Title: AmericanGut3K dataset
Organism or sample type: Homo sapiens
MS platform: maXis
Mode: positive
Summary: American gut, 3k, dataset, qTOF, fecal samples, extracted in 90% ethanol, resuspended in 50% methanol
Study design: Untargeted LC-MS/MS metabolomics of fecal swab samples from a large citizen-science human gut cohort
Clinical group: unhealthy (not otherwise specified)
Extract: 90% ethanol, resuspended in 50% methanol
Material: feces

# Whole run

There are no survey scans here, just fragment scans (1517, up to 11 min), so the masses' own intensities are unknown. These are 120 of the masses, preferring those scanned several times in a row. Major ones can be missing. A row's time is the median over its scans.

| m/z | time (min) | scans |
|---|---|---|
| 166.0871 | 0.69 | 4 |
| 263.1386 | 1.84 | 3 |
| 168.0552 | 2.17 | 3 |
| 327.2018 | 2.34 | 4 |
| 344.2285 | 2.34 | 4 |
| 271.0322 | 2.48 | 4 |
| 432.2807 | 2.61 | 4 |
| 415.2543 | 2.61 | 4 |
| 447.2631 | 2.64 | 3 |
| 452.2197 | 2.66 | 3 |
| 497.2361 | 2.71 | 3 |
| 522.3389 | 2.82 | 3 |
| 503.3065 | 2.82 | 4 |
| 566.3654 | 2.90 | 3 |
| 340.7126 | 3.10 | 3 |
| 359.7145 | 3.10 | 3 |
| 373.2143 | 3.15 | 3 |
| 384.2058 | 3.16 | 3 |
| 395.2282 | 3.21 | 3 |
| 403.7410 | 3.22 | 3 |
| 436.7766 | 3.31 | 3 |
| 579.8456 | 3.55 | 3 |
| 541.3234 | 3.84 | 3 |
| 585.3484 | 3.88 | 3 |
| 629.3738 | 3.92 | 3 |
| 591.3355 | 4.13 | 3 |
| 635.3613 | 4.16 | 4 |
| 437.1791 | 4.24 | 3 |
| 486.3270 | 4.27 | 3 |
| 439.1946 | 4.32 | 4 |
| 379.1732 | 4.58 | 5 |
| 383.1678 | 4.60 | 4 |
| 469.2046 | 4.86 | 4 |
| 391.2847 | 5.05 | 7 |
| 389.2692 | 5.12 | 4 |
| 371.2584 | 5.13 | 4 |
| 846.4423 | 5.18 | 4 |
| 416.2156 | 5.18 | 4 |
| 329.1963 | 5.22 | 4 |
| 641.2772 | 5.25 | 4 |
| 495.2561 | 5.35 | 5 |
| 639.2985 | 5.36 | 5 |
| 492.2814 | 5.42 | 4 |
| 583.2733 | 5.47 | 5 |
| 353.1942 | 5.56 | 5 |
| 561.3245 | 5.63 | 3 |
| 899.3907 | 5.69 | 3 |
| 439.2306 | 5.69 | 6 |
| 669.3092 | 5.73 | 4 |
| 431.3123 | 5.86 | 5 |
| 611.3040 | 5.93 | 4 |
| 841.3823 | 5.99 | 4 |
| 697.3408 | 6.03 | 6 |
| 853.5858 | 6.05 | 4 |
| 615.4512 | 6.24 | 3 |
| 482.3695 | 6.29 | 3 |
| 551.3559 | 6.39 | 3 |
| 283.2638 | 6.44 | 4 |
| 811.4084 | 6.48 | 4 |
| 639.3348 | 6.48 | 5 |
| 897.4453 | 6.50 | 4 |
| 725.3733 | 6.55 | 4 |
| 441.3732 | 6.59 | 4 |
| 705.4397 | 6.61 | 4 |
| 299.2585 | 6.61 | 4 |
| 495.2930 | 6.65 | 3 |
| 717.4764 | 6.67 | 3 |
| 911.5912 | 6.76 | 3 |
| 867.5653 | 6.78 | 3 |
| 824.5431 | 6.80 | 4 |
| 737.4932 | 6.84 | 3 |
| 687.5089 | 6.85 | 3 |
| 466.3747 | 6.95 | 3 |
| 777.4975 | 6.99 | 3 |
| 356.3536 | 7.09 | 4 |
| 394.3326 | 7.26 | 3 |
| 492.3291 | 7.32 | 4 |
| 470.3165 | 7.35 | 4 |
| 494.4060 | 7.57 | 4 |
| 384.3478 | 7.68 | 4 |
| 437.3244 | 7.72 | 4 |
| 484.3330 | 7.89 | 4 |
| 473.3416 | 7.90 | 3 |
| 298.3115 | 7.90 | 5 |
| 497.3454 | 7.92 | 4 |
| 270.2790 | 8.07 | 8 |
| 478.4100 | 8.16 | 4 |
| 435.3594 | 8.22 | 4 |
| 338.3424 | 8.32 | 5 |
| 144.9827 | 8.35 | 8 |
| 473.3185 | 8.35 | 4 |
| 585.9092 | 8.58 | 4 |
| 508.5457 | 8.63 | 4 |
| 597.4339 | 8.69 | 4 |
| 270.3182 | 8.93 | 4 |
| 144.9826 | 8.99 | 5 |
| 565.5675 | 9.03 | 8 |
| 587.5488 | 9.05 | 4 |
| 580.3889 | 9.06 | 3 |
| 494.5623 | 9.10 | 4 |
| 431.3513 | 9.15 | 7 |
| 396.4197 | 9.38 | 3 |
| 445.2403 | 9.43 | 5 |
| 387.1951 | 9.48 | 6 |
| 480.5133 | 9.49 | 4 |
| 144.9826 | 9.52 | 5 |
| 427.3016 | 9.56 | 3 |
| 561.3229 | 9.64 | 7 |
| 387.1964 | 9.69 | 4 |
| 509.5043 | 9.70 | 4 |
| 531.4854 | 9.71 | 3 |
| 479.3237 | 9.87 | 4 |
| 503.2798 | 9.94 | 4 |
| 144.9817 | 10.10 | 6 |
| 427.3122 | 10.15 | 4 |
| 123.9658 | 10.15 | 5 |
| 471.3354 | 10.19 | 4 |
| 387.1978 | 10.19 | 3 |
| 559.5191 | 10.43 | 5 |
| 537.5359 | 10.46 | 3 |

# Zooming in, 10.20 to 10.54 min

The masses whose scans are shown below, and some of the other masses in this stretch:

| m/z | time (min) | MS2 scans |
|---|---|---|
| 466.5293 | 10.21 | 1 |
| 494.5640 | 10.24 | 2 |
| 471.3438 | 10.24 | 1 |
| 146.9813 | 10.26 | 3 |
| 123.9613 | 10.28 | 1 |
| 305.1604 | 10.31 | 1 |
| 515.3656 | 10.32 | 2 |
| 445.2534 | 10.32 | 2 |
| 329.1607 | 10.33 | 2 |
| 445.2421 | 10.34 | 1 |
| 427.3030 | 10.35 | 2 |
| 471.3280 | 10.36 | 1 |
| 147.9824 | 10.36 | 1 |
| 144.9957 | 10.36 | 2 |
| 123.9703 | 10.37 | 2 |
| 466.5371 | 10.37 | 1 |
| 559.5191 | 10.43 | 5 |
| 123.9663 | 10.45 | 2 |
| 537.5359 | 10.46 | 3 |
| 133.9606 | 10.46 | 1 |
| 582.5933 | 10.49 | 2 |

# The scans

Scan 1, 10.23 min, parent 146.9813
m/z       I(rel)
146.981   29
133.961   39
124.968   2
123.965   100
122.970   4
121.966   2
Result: Likely inorganic or metal-containing ion. Estimated probability 0.80.

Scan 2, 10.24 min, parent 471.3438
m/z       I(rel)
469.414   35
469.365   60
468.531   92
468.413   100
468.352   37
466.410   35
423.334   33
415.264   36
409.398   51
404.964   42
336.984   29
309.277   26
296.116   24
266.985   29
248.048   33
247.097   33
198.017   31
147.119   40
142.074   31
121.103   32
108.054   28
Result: Ion formula probably C30H47O4+. This scan alone may not settle the call.

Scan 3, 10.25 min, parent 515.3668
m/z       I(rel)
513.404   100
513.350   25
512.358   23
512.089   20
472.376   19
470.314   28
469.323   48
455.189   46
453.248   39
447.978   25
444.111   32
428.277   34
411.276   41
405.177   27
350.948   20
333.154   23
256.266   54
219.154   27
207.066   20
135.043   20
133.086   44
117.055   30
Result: Precursor loses C2H6O to 469.323. Low-mass fragments fit 117.055 C5H9O3+.

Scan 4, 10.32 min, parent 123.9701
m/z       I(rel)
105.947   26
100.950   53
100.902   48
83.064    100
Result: Likely inorganic or metal-containing ion. This scan alone may not settle the call. Estimated probability 0.65.

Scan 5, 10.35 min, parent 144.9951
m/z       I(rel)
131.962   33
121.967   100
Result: Likely inorganic or metal-containing ion. Estimated probability 0.80.

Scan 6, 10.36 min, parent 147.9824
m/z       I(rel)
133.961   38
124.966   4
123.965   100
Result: Likely inorganic or metal-containing ion. Estimated probability 0.80.

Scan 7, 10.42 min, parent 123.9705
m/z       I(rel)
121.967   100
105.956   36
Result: Likely inorganic or metal-containing ion. This scan alone may not settle the call. Estimated probability 0.53.

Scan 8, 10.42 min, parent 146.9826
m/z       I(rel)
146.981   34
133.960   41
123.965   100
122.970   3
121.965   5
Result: Likely inorganic or metal-containing ion. Estimated probability 0.80.

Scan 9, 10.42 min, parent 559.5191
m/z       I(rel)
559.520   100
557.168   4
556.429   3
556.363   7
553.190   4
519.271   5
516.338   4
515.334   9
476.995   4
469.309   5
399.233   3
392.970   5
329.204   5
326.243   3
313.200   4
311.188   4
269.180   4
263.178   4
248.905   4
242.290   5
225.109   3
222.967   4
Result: Ion formula probably C34H68N2NaO2+. This ion alone may not settle the call.

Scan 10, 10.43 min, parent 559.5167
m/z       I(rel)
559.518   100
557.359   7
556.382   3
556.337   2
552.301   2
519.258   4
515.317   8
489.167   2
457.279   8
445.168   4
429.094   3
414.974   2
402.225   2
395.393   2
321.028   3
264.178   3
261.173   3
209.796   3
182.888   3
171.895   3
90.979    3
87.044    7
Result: Ion formula probably C34H68N2NaO2+. This ion alone may not settle the call.

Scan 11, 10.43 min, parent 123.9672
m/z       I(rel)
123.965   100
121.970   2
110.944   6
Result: Likely inorganic or metal-containing ion. This scan alone may not settle the call. Estimated probability 0.62.

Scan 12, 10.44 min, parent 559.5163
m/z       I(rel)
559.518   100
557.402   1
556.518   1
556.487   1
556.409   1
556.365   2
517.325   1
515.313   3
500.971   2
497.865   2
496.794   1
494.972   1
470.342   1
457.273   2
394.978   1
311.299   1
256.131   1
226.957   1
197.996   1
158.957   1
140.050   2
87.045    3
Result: Ion formula probably C34H68N2NaO2+. This ion alone may not settle the call.

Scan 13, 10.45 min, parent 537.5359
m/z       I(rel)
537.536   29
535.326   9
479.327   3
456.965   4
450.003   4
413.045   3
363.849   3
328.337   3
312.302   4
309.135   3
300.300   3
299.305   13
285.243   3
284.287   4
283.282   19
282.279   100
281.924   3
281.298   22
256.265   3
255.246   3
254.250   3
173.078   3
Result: [M+H]+ of C34H68N2O2; a weak lead is N-[2-(hexadecanoylamino)ethyl]hexadecanamide, CCCCCCCCCCCCCCCC(=O)NCCNC(=O)CCCCCCCCCCCCCCC or something close to it. Estimated probability 0.69. Class: Fatty Acyls.
Peak assignments: 282.279 C18H36NO+; 299.305 C18H39N2O+; 537.536 precursor

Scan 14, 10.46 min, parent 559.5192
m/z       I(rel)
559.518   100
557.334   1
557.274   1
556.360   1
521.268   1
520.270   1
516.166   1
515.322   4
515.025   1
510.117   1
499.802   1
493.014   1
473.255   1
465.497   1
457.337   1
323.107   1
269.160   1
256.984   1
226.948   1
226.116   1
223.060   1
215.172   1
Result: Comes out with scan 13, and the two masses fit one molecule, C34H68N2O2, as [M+H]+ there and [M+Na]+ here. The ion is then C34H68N2NaO2+.

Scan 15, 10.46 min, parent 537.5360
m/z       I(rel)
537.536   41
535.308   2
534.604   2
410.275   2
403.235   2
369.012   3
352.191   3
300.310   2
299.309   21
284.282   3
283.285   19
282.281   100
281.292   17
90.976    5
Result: Ion formula C34H69N2O2+; adduct and structure open. This scan alone may not settle the call.

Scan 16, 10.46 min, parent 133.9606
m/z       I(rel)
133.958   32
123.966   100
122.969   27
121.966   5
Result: Likely inorganic or metal-containing ion. Estimated probability 0.80.

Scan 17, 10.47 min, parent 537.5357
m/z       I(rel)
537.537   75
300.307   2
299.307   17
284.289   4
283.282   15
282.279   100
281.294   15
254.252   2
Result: [M+H]+ of C34H68N2O2; a weak lead is N-[2-(hexadecanoylamino)ethyl]hexadecanamide, CCCCCCCCCCCCCCCC(=O)NCCNC(=O)CCCCCCCCCCCCCCC or something close to it. Estimated probability 0.68. Class: Fatty Acyls.
Peak assignments: 281.294 C18H37N2+; 282.279 C18H36NO+; 299.307 C18H39N2O+; 537.537 precursor

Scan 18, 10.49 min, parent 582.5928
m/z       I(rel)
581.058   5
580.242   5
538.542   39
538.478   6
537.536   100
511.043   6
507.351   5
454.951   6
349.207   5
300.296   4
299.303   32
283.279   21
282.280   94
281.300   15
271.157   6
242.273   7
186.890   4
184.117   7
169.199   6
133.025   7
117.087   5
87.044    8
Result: Ion formula probably C36H76N3O2+. This scan alone may not settle the call. Estimated probability 0.69.
Possible structures for C36H72N2O2 [M+NH4]+ (probability): N-[2-(hexadecanoylamino)ethyl]octadecanamide, CCCCCCCCCCCCCCCCCC(=O)NCCNC(=O)CCCCCCCCCCCCCCC, p=0.30; not listed, p=0.70
Peak assignments: 87.044 C4H7O2+; 282.280 C18H36NO+; 537.536 C34H69N2O2+ (loss of C2H7N)

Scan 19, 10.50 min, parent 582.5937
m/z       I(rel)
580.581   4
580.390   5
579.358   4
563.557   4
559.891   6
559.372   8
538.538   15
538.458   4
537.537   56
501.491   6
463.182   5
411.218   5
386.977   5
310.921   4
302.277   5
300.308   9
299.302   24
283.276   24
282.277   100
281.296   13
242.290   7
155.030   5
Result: Ion formula probably C36H76N3O2+. This scan alone may not settle the call. Estimated probability 0.69.
Possible structures for C36H72N2O2 [M+NH4]+ (probability): N-[2-(hexadecanoylamino)ethyl]octadecanamide, CCCCCCCCCCCCCCCCCC(=O)NCCNC(=O)CCCCCCCCCCCCCCC, p=0.30; not listed, p=0.70
Peak assignments: 281.296 C18H37N2+; 282.277 C18H36NO+; 537.537 C34H69N2O2+ (loss of C2H7N)

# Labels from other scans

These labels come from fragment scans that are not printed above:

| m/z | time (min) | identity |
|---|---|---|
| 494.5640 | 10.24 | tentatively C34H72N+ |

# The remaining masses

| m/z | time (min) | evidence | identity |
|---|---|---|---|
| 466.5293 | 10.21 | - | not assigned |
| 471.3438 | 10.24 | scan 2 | tentatively C30H47O4+ |
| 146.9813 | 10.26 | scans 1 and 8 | probably an inorganic or metal-containing ion |
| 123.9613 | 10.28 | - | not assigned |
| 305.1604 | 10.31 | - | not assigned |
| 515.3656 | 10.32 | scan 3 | not assigned |
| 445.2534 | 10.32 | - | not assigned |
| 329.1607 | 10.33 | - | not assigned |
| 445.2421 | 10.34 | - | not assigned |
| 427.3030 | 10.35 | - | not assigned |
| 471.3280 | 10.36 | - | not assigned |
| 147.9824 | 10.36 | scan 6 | probably an inorganic or metal-containing ion |
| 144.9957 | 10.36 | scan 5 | probably an inorganic or metal-containing ion |
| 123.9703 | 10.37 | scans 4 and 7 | probably an inorganic or metal-containing ion |
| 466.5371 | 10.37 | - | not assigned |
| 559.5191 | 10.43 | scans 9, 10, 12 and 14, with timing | probably [M+Na]+ of the molecule that gives 537.5359 (tentatively N-[2-(hexadecanoylamino)ethyl]hexadecanamide or an isomer), usually a lab contaminant |
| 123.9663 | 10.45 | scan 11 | probably an inorganic or metal-containing ion |
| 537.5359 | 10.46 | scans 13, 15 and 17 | tentatively N-[2-(hexadecanoylamino)ethyl]hexadecanamide or an isomer, C34H68N2O2 [M+H]+, usually a lab contaminant |
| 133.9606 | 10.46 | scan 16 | probably an inorganic or metal-containing ion |
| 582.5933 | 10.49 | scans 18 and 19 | tentatively C36H76N3O2+ |

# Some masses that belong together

- At 10.46 min, 2 masses probably come from one molecule, tentatively N-[2-(hexadecanoylamino)ethyl]hexadecanamide or an isomer (C34H68N2O2), usually a lab contaminant: 537.5359 [M+H]+ and 559.5191 [M+Na]+.